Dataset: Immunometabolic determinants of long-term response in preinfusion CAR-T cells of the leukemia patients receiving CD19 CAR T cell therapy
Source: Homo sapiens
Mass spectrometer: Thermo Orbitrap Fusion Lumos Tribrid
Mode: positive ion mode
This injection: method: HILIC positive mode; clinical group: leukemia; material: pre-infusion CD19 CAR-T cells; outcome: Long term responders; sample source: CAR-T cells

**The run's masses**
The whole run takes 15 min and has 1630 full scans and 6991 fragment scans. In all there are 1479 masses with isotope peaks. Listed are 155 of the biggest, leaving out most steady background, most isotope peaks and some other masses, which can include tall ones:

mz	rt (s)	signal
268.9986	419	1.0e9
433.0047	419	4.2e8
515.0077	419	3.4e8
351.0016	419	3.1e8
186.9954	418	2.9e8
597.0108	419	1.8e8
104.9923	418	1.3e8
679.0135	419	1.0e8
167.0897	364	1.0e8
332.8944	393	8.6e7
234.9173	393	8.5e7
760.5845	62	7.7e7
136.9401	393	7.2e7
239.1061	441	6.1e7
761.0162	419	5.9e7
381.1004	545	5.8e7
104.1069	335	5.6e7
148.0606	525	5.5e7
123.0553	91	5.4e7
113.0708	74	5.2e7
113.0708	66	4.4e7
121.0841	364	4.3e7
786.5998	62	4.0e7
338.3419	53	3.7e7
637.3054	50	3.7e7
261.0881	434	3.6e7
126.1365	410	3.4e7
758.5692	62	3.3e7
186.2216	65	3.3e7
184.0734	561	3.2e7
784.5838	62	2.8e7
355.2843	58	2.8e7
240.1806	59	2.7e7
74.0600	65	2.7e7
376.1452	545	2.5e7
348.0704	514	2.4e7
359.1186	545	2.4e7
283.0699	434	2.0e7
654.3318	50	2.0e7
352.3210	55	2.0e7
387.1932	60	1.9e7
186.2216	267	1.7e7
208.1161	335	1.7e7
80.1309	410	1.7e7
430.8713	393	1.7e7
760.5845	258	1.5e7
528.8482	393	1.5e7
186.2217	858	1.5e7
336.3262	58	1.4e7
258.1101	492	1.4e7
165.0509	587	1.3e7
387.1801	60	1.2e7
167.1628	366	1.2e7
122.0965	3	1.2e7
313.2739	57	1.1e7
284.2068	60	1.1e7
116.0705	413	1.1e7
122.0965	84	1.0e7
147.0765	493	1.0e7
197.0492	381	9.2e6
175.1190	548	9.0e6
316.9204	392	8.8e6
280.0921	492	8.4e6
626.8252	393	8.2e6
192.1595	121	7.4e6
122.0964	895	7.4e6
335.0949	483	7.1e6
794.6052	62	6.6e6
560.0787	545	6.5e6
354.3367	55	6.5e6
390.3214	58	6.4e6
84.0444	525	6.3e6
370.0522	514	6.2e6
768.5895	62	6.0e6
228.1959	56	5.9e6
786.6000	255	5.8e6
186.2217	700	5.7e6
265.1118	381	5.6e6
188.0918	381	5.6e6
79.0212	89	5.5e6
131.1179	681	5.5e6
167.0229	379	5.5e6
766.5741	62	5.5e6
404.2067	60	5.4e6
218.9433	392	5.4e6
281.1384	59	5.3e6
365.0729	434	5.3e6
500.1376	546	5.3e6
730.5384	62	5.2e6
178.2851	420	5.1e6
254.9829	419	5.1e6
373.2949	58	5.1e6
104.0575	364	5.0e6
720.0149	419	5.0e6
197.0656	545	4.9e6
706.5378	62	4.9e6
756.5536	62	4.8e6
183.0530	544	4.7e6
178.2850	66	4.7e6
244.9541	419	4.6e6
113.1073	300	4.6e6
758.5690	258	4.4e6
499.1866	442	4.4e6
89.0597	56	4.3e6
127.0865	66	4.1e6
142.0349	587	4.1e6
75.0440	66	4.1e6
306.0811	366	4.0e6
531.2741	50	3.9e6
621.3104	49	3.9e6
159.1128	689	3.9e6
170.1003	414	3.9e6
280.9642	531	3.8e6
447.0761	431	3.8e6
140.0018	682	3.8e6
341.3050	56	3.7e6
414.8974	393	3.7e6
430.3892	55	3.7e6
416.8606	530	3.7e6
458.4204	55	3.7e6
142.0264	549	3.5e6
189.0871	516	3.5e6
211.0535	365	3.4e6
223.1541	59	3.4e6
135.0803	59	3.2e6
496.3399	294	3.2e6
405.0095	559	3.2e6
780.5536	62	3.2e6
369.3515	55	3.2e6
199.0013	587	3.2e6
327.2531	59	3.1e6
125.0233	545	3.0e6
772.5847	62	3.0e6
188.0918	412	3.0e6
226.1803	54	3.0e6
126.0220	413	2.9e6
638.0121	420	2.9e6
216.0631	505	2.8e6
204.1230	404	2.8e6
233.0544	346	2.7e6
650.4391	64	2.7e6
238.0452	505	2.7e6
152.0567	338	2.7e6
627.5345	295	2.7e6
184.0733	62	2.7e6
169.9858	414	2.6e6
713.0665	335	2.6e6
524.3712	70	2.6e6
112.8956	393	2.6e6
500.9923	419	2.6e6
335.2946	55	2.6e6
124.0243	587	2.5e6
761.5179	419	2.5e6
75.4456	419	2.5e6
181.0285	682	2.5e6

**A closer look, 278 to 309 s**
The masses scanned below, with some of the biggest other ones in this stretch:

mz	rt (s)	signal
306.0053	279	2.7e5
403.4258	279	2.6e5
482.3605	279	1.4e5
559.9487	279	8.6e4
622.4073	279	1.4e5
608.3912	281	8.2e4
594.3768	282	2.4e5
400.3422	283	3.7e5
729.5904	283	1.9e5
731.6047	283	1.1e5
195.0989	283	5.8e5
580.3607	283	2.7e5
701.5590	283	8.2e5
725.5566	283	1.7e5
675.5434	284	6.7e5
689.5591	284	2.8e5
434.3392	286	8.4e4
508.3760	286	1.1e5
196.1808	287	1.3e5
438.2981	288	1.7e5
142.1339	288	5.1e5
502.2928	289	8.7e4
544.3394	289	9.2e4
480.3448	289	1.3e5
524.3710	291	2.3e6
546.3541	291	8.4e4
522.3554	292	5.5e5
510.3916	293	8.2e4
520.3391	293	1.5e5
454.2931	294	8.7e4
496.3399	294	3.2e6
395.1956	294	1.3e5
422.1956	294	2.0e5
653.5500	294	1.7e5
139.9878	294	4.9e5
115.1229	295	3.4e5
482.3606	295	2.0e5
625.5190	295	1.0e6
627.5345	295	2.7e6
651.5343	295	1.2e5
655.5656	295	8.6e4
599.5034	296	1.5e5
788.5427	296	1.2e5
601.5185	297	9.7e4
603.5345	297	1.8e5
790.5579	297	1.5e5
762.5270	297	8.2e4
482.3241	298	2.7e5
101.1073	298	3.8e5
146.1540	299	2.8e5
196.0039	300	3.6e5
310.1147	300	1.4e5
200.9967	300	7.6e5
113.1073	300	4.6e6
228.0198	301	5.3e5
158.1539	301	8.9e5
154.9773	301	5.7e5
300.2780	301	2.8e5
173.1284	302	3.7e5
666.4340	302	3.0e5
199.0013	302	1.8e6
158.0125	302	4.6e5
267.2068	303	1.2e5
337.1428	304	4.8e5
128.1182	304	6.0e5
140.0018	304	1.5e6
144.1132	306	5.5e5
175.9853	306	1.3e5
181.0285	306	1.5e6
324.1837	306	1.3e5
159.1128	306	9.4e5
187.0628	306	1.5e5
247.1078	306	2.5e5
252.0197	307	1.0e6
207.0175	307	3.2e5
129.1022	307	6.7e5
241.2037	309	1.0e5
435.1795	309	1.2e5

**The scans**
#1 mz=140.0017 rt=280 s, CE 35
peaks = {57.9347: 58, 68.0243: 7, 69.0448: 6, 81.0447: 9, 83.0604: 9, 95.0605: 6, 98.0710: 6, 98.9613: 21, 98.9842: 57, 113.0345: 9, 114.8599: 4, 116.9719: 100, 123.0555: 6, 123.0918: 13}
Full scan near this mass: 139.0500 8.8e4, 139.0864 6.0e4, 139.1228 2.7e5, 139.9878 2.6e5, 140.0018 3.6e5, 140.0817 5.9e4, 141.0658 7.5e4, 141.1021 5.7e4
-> Reads as inorganic or metal-containing ion. Estimated probability 0.80. The spectrum may be mixed.

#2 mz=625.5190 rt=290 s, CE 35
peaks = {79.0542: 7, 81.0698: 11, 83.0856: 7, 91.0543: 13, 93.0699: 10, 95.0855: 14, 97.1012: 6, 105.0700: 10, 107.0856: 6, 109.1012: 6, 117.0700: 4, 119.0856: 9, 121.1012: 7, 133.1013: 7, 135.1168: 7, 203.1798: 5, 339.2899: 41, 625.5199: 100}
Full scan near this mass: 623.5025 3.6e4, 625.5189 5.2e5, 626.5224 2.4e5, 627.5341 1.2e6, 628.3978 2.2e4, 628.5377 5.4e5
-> Likely formula C41H70O5 ([M+H-H2O]+, ion C41H69O4+). Estimated probability 0.96.
Peak formulas, by exact mass:
m/z 79.0542 C6H7+
m/z 81.0698 C6H9+
m/z 83.0856 C6H11+
m/z 91.0543 C7H7+
m/z 93.0699 C7H9+
m/z 95.0855 C7H11+
m/z 97.1012 C7H13+
m/z 105.0700 C8H9+
m/z 107.0856 C8H11+
m/z 109.1012 C8H13+
m/z 117.0700 C9H9+
m/z 119.0856 C9H11+
m/z 121.1012 C9H13+
m/z 133.1013 C10H13+
m/z 135.1168 C10H15+
m/z 203.1798 C15H23+
m/z 339.2899 C21H39O3+
m/z 625.5199 C41H69O4+ precursor

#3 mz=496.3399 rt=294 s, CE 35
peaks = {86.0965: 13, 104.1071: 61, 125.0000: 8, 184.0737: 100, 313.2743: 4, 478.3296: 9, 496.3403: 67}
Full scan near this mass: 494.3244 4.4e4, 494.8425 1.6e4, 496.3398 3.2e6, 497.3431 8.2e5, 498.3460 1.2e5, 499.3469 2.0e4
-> Lipid: LPC 16:0 (C24H50NO7P, [M+H]+).
Peak formulas, by exact mass:
m/z 86.0965 C5H12N+
m/z 104.1071 C5H14NO+
m/z 125.0000 C2H6O4P+
m/z 184.0737 C5H15NO4P+
m/z 478.3296 C24H49NO6P+
m/z 496.3403 C24H51NO7P+ precursor

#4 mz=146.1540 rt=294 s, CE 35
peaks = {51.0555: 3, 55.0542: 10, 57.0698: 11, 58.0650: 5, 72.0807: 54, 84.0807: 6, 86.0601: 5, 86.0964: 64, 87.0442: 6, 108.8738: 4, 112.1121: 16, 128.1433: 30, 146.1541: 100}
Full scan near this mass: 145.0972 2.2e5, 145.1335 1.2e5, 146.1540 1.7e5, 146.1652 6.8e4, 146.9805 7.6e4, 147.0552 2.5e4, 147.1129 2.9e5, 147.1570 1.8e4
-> Likely formula C8H19NO ([M+H]+, ion C8H20NO+). Estimated probability 0.99.
Peak formulas, by exact mass:
m/z 55.0542 C4H7+
m/z 57.0698 C4H9+
m/z 58.0650 C3H8N+
m/z 72.0807 C4H10N+
m/z 84.0807 C5H10N+
m/z 86.0964 C5H12N+
m/z 112.1121 C7H14N+
m/z 128.1433 C8H18N+
m/z 146.1541 C8H20NO+ precursor

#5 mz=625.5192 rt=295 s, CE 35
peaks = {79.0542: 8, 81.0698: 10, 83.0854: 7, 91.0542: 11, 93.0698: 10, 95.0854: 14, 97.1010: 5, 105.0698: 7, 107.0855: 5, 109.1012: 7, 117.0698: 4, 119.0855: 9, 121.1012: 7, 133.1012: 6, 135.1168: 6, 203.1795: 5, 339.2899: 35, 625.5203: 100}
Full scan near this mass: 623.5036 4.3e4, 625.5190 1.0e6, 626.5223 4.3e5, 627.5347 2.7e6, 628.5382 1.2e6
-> Likely formula C41H70O5 ([M+H-H2O]+, ion C41H69O4+). Estimated probability 0.96.
Peak formulas, by exact mass:
m/z 79.0542 C6H7+
m/z 81.0698 C6H9+
m/z 83.0854 C6H11+
m/z 91.0542 C7H7+
m/z 93.0698 C7H9+
m/z 95.0854 C7H11+
m/z 97.1010 C7H13+
m/z 105.0698 C8H9+
m/z 107.0855 C8H11+
m/z 109.1012 C8H13+
m/z 117.0698 C9H9+
m/z 119.0855 C9H11+
m/z 121.1012 C9H13+
m/z 133.1012 C10H13+
m/z 135.1168 C10H15+
m/z 203.1795 C15H23+
m/z 339.2899 C21H39O3+
m/z 625.5203 C41H69O4+ precursor

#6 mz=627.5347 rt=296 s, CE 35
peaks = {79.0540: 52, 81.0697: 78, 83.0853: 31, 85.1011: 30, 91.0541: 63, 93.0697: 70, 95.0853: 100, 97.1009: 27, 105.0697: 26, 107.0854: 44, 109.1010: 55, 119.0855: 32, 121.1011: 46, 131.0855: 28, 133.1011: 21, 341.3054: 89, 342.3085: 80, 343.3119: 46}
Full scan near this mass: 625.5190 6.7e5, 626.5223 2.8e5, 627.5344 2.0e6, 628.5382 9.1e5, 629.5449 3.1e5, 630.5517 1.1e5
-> Tentative composition C41H71O4+. Estimated probability 0.52.
Peak formulas, by exact mass:
m/z 79.0540 C6H7+
m/z 81.0697 C6H9+
m/z 83.0853 C6H11+
m/z 85.1011 C6H13+
m/z 91.0541 C7H7+
m/z 93.0697 C7H9+
m/z 95.0853 C7H11+
m/z 97.1009 C7H13+
m/z 105.0697 C8H9+
m/z 107.0854 C8H11+
m/z 109.1010 C8H13+
m/z 119.0855 C9H11+
m/z 121.1011 C9H13+
m/z 131.0855 C10H11+
m/z 133.1011 C10H13+
m/z 341.3054 C21H41O3+

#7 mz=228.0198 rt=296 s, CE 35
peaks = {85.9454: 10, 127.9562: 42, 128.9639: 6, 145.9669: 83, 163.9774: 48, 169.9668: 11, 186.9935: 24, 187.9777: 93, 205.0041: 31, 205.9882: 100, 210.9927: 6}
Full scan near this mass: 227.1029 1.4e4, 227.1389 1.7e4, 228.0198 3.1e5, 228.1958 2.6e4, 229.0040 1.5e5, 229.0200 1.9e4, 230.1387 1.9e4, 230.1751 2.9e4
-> Reads as inorganic or metal-containing ion. Estimated probability 0.80.

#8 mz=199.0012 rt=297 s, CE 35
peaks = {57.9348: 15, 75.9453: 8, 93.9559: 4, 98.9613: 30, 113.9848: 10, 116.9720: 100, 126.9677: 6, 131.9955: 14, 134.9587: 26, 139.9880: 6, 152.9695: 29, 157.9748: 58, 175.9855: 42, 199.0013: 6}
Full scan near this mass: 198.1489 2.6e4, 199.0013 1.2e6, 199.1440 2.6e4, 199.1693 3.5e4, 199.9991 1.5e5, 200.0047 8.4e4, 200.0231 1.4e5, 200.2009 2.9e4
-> Reads as inorganic or metal-containing ion. Estimated probability 0.80.

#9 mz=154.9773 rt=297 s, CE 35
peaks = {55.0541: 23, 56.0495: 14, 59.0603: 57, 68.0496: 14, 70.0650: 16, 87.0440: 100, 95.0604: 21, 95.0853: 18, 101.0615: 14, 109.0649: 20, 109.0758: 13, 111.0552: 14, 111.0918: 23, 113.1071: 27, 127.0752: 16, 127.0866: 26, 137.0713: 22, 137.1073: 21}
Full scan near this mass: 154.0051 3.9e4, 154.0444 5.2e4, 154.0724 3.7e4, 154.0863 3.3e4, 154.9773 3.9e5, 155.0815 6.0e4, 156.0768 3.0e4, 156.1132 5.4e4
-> No confident match or formula.

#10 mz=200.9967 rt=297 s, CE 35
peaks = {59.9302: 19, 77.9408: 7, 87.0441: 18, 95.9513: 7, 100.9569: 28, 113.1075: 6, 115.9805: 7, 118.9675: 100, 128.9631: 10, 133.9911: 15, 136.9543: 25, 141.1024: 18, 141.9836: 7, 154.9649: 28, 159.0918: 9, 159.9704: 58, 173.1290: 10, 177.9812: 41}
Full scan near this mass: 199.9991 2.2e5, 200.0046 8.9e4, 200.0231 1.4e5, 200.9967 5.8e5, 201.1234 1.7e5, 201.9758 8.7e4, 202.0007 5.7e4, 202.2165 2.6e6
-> Reads as inorganic or metal-containing ion. Estimated probability 0.80.

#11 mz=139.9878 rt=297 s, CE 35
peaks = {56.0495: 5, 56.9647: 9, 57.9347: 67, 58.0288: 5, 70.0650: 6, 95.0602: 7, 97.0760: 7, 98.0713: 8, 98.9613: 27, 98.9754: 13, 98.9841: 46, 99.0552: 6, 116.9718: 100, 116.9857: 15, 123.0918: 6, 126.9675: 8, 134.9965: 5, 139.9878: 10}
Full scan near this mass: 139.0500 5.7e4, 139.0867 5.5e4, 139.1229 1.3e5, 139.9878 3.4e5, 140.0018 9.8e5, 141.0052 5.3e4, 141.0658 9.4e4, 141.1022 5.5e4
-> Reads as inorganic or metal-containing ion. Estimated probability 0.80. The spectrum may be mixed.

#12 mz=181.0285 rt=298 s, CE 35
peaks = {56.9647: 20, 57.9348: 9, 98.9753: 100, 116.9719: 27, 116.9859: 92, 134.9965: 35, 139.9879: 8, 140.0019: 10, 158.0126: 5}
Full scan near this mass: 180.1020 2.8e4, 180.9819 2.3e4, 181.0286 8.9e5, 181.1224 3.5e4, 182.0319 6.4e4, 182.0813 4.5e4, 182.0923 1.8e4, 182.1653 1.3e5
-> Reads as inorganic or metal-containing ion. Estimated probability 0.80.

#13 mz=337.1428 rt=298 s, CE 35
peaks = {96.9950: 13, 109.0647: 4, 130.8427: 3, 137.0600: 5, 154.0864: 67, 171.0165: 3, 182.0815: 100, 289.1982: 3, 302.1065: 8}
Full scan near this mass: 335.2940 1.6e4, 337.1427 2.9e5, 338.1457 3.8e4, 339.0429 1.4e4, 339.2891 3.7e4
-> Tentative composition C13H25N2O6S+. Estimated probability 0.74.
Peak formulas, by exact mass:
m/z 96.9950 CH5O3S+
m/z 137.0600 C8H9O2+
m/z 154.0864 C8H12NO2+
m/z 182.0815 C9H12NO3+
m/z 302.1065 C13H20NO5S+

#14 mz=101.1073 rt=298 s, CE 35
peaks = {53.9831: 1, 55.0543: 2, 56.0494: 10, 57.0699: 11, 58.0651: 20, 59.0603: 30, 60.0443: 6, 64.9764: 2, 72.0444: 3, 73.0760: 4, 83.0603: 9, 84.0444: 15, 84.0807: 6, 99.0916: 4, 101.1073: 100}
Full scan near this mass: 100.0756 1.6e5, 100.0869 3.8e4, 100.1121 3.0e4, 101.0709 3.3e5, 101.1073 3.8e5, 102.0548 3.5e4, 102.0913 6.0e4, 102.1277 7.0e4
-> Likely formula C5H12N2 ([M+H]+, ion C5H13N2+). Estimated probability 0.99.
Peak formulas, by exact mass:
m/z 55.0543 C4H7+
m/z 56.0494 C3H6N+
m/z 57.0699 C4H9+
m/z 58.0651 C3H8N+
m/z 59.0603 C2H7N2+
m/z 73.0760 C3H9N2+
m/z 84.0807 C5H10N+
m/z 101.1073 C5H13N2+ precursor
Ranked candidates for C5H12N2 [M+H]+:
N-Methylpiperazine, CN1CCNCC1, p=11%
1,4-Diazacycloheptane, C1CNCCNC1, p=8%
2-methylpiperazine, CC1CNCCN1, p=4%
other, p=77%

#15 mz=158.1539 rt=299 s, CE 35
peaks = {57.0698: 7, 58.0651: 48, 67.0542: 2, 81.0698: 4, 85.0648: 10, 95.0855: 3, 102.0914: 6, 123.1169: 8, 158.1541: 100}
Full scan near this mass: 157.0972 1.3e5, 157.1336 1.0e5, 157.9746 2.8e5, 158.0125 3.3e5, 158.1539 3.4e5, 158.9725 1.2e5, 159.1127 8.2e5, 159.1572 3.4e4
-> Tentatively 2,2,6,6-Tetramethyl-4-piperidinol, CC1(C)CC(O)CC(C)(C)N1 or a related isomer (C9H19NO, [M+H]+). Estimated probability 0.52. The spectrum may be mixed.
Peak formulas, by exact mass:
m/z 57.0698 C4H9+
m/z 58.0651 C3H8N+
m/z 67.0542 C5H7+
m/z 81.0698 C6H9+
m/z 85.0648 C5H9O+
m/z 95.0855 C7H11+
m/z 102.0914 C5H12NO+
m/z 123.1169 C9H15+
m/z 158.1541 C9H20NO+ precursor
Ranked candidates for C9H19NO [M+H]+:
2,2,6,6-Tetramethyl-4-piperidinol, CC1(C)CC(O)CC(C)(C)N1, p=45%
other, p=55%

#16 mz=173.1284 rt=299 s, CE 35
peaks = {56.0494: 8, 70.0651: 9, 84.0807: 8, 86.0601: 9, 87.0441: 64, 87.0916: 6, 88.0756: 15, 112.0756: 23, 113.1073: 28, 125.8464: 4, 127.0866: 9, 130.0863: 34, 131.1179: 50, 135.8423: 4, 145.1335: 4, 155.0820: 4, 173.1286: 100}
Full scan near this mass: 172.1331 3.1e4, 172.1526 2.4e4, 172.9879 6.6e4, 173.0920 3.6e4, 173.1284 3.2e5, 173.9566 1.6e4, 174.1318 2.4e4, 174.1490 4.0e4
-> Tentatively 1-[4-(2-hydroxyethyl)piperazin-1-yl]ethanone, CC(=O)N1CCN(CCO)CC1 or a related isomer (C8H16N2O2, [M+H]+). Estimated probability 0.51.
Peak formulas, by exact mass:
m/z 56.0494 C3H6N+
m/z 70.0651 C4H8N+
m/z 84.0807 C5H10N+
m/z 86.0601 C4H8NO+
m/z 87.0441 C4H7O2+
m/z 87.0916 C4H11N2+
m/z 88.0756 C4H10NO+
m/z 112.0756 C6H10NO+
m/z 113.1073 C6H13N2+
m/z 127.0866 C6H11N2O+
m/z 130.0863 C6H12NO2+
m/z 131.1179 C6H15N2O+
m/z 145.1335 C7H17N2O+
m/z 173.1286 C8H17N2O2+ precursor
Ranked candidates for C8H16N2O2 [M+H]+:
1-[4-(2-hydroxyethyl)piperazin-1-yl]ethanone, CC(=O)N1CCN(CCO)CC1, p=40%
2-piperazin-1-ylethyl acetate, CC(=O)OCCN1CCNCC1, p=11%
other, p=49%

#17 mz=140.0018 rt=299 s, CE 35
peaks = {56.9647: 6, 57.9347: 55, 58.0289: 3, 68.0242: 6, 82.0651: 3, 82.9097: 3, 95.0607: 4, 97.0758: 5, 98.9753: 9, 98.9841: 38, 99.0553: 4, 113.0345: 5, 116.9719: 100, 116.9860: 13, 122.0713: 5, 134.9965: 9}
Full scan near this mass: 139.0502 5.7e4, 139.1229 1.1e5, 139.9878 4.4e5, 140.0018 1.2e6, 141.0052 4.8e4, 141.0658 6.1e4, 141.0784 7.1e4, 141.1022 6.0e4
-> Reads as inorganic or metal-containing ion. Estimated probability 0.80.

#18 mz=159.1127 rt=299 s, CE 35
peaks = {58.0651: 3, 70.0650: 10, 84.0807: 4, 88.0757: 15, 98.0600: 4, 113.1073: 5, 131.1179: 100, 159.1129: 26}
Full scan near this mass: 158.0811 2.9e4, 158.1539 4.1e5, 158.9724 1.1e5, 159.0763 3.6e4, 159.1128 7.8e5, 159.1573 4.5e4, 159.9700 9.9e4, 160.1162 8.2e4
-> Likely 4-(2-hydroxyethyl)piperazine-1-carbaldehyde, O=CN1CCN(CCO)CC1 (C7H14N2O2, [M+H]+). Estimated probability 0.74. Likely class: Diazinanes.
Peak formulas, by exact mass:
m/z 70.0650 C4H8N+
m/z 88.0757 C4H10NO+
m/z 98.0600 C5H8NO+
m/z 113.1073 C6H13N2+
m/z 131.1179 C6H15N2O+
m/z 159.1129 C7H15N2O2+ precursor
Ranked candidates for C7H14N2O2 [M+H]+:
4-(2-hydroxyethyl)piperazine-1-carbaldehyde, O=CN1CCN(CCO)CC1, p=74%
1-(2-hydroxyethyl)-3-methylpiperazin-2-one, CC1NCCN(CCO)C1=O, p=3%
other, p=23%

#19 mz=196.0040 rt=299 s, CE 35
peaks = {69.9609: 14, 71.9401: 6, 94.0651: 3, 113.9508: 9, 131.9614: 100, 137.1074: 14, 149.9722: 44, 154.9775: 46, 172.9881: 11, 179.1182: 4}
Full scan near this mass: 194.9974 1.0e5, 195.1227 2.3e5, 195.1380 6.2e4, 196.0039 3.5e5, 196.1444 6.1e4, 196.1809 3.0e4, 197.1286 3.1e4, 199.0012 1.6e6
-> Reads as inorganic or metal-containing ion. Estimated probability 0.80.

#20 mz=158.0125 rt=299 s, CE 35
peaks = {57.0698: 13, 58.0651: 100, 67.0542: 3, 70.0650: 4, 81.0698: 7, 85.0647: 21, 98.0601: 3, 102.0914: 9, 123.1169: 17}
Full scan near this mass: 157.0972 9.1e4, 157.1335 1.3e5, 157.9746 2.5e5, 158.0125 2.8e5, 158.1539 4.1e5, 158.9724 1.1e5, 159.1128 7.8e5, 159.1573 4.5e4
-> No annotation. The spectrum may be mixed.

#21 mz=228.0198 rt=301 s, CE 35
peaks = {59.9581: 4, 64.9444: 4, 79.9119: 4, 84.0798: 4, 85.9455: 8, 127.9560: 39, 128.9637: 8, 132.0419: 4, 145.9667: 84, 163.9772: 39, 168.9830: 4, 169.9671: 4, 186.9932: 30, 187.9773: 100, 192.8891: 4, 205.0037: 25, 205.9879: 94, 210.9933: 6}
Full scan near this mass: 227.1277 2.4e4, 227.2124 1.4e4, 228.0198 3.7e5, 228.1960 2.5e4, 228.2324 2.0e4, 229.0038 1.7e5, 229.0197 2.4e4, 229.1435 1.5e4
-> Reads as inorganic or metal-containing ion. Estimated probability 0.80.

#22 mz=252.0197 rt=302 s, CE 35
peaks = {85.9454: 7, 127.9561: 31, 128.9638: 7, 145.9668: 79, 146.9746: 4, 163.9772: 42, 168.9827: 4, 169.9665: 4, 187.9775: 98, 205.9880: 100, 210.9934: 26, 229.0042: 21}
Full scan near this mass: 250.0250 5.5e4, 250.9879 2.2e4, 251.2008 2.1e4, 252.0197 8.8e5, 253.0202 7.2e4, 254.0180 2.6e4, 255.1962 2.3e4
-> Reads as inorganic or metal-containing ion. Estimated probability 0.80.

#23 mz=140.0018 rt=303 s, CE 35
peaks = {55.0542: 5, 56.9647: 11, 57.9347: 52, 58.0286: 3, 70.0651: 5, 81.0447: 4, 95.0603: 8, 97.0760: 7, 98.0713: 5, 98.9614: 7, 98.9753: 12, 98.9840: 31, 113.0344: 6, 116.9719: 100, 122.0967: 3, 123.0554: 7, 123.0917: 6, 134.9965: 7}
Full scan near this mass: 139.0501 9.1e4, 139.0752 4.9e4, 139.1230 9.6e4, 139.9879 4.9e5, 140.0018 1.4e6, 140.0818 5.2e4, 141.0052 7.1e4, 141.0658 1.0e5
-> Reads as inorganic or metal-containing ion. Estimated probability 0.80.

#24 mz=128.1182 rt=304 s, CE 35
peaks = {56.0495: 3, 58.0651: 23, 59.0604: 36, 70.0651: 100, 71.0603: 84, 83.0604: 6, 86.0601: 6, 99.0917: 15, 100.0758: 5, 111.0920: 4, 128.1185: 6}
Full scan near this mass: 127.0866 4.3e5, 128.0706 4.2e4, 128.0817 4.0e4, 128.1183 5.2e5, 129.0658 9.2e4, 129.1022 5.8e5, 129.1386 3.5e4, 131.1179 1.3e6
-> Likely formula C6H13N3 ([M+H]+, ion C6H14N3+). Estimated probability 0.91.
Peak formulas, by exact mass:
m/z 58.0651 C3H8N+
m/z 59.0604 C2H7N2+
m/z 70.0651 C4H8N+
m/z 71.0603 C3H7N2+
m/z 83.0604 C4H7N2+
m/z 99.0917 C5H11N2+
m/z 111.0920 C6H11N2+
m/z 128.1185 C6H14N3+ precursor

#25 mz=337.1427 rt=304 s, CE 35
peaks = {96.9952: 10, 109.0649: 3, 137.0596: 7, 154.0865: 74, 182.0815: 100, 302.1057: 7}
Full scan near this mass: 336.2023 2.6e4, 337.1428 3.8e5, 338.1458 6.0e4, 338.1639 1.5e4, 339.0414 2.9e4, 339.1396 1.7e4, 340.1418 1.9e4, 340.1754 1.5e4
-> Tentative composition C13H25N2O6S+. Estimated probability 0.74.
Peak formulas, by exact mass:
m/z 96.9952 CH5O3S+
m/z 137.0596 C8H9O2+
m/z 154.0865 C8H12NO2+
m/z 182.0815 C9H12NO3+
m/z 302.1057 C13H20NO5S+

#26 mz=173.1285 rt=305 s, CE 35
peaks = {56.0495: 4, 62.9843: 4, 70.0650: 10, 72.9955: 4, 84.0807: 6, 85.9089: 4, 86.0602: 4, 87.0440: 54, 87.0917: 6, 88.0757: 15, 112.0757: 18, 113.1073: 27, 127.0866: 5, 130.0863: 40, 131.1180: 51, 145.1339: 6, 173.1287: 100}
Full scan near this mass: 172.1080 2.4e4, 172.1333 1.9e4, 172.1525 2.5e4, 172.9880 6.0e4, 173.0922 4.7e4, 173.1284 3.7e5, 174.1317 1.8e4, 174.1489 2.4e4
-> Tentatively 1-[4-(2-hydroxyethyl)piperazin-1-yl]ethanone, CC(=O)N1CCN(CCO)CC1 or a related isomer (C8H16N2O2, [M+H]+). Estimated probability 0.51.
Peak formulas, by exact mass:
m/z 56.0495 C3H6N+
m/z 70.0650 C4H8N+
m/z 84.0807 C5H10N+
m/z 86.0602 C4H8NO+
m/z 87.0440 C4H7O2+
m/z 87.0917 C4H11N2+
m/z 88.0757 C4H10NO+
m/z 112.0757 C6H10NO+
m/z 113.1073 C6H13N2+
m/z 127.0866 C6H11N2O+
m/z 130.0863 C6H12NO2+
m/z 131.1180 C6H15N2O+
m/z 145.1339 C7H17N2O+
m/z 173.1287 C8H17N2O2+ precursor
Ranked candidates for C8H16N2O2 [M+H]+:
1-[4-(2-hydroxyethyl)piperazin-1-yl]ethanone, CC(=O)N1CCN(CCO)CC1, p=40%
2-piperazin-1-ylethyl acetate, CC(=O)OCCN1CCNCC1, p=11%
other, p=49%

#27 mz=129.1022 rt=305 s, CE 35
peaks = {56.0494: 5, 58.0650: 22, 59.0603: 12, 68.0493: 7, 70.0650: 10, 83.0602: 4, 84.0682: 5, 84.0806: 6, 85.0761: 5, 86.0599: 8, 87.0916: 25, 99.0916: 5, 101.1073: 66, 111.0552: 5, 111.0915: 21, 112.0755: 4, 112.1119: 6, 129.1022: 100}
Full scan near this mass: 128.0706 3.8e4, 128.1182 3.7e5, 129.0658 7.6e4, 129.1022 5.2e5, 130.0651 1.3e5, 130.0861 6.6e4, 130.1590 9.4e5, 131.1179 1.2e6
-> Likely formula C6H12N2O ([M+H]+, ion C6H13N2O+). Estimated probability 0.97.
Peak formulas, by exact mass:
m/z 56.0494 C3H6N+
m/z 58.0650 C3H8N+
m/z 59.0603 C2H7N2+
m/z 68.0493 C4H6N+
m/z 70.0650 C4H8N+
m/z 83.0602 C4H7N2+
m/z 84.0806 C5H10N+
m/z 85.0761 C4H9N2+
m/z 86.0599 C4H8NO+
m/z 87.0916 C4H11N2+
m/z 99.0916 C5H11N2+
m/z 101.1073 C5H13N2+
m/z 111.0915 C6H11N2+
m/z 112.0755 C6H10NO+
m/z 129.1022 C6H13N2O+ precursor
Ranked candidates for C6H12N2O [M+H]+:
4-methylpiperazine-1-carbaldehyde, CN1CCN(C=O)CC1, p=35%
1-Acetylpiperazine, CC(=O)N1CCNCC1, p=4%
other, p=61%

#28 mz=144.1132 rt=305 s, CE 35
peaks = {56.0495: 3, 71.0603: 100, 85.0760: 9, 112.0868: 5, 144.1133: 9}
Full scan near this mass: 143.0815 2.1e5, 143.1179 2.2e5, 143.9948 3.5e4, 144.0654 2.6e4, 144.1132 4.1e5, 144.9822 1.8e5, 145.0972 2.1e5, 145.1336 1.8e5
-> Ion formula C6H14N3O+; adduct and structure open. Estimated probability 0.98.
Peak formulas, by exact mass:
m/z 71.0603 C3H7N2+
m/z 85.0760 C4H9N2+
m/z 112.0868 C5H10N3+
m/z 144.1133 C6H14N3O+ precursor

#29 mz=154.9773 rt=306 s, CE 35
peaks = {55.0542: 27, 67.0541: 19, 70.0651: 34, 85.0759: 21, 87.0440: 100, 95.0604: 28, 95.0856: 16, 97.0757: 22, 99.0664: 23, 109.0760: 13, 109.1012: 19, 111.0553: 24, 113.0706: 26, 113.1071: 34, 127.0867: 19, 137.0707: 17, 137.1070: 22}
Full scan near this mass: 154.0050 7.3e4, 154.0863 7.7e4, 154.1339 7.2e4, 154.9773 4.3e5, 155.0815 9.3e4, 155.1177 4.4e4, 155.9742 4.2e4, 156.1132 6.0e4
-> No annotation.

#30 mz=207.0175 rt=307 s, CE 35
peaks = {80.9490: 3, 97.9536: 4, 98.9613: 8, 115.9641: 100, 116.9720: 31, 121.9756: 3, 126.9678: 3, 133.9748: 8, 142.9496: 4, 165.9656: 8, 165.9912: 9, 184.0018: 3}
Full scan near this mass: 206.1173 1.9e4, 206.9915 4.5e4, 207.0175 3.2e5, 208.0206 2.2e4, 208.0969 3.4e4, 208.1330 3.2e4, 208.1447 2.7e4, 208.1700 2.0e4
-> Reads as inorganic or metal-containing ion. Estimated probability 0.80.

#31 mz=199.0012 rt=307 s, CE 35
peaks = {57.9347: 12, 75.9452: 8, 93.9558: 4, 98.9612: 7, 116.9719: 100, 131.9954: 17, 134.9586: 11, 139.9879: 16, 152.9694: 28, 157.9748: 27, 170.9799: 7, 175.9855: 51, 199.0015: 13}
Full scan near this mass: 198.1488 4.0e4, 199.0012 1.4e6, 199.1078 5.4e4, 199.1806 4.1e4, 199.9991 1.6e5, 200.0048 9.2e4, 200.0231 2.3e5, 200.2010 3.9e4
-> Reads as inorganic or metal-containing ion. Estimated probability 0.80.

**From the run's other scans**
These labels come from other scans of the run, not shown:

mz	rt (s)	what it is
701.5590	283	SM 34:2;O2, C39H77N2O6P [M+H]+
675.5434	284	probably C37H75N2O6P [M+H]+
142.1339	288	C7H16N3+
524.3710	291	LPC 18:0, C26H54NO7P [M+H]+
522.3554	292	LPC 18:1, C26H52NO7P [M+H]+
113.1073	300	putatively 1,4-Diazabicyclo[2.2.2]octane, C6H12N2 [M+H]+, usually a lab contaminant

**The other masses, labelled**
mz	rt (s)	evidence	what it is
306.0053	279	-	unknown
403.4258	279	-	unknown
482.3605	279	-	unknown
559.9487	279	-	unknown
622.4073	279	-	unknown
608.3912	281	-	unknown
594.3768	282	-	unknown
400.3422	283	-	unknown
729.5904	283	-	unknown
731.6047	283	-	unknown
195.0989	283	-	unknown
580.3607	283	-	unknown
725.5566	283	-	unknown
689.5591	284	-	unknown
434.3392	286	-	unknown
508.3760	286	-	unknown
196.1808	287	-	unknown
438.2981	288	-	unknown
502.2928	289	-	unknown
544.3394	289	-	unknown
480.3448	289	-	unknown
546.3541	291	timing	probably [M+Na]+ of the molecule that gives 524.3710 (LPC 18:0)
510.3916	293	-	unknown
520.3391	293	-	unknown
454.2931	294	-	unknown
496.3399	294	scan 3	LPC 16:0, C24H50NO7P [M+H]+
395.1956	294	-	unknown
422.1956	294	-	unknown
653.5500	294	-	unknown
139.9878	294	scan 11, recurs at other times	probably an inorganic or metal-containing ion (perhaps background, or a peak's tail)
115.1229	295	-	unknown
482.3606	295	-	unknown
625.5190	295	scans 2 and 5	probably C41H70O5 [M+H-H2O]+
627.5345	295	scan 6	tentatively C41H71O4+
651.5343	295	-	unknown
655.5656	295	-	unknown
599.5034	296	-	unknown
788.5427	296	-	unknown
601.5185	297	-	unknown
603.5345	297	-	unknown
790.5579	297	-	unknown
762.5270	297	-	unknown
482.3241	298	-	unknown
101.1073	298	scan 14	probably C5H12N2 [M+H]+
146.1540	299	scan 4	probably C8H19NO [M+H]+
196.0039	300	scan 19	probably an inorganic or metal-containing ion
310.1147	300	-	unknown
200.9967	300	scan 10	probably an inorganic or metal-containing ion
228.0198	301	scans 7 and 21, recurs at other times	probably an inorganic or metal-containing ion (perhaps background, or a peak's tail)
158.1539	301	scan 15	tentatively 2,2,6,6-Tetramethyl-4-piperidinol or an isomer, C9H19NO [M+H]+ (the spectrum may be mixed), usually a lab contaminant
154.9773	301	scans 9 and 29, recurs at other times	unknown (perhaps background, or a peak's tail)
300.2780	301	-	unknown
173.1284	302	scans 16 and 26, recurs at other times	tentatively 1-[4-(2-hydroxyethyl)piperazin-1-yl]ethanone or an isomer, C8H16N2O2 [M+H]+ (perhaps background, or a peak's tail)
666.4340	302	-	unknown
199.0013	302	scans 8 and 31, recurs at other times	probably an inorganic or metal-containing ion (perhaps background, or a peak's tail)
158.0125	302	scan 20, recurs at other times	unknown (perhaps background, or a peak's tail)
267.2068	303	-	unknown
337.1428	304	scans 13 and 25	tentatively C13H25N2O6S+
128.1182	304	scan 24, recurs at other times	probably C6H13N3 [M+H]+ (perhaps background, or a peak's tail)
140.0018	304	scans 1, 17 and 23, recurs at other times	probably an inorganic or metal-containing ion (perhaps background, or a peak's tail)
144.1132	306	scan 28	C6H14N3O+
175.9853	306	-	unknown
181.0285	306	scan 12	probably an inorganic or metal-containing ion
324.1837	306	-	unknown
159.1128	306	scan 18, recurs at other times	likely 4-(2-hydroxyethyl)piperazine-1-carbaldehyde, C7H14N2O2 [M+H]+, usually a lab contaminant (perhaps background, or a peak's tail)
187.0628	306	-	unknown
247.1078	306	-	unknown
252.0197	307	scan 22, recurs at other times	probably an inorganic or metal-containing ion (perhaps background, or a peak's tail)
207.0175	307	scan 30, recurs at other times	probably an inorganic or metal-containing ion (perhaps background, or a peak's tail)
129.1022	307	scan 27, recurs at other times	probably C6H12N2O [M+H]+ (perhaps background, or a peak's tail)
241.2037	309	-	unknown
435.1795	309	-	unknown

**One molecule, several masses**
- At 291 s, 2 masses probably come from one molecule, LPC 18:0 (C26H54NO7P): 524.3710 [M+H]+ and 546.3541 [M+Na]+.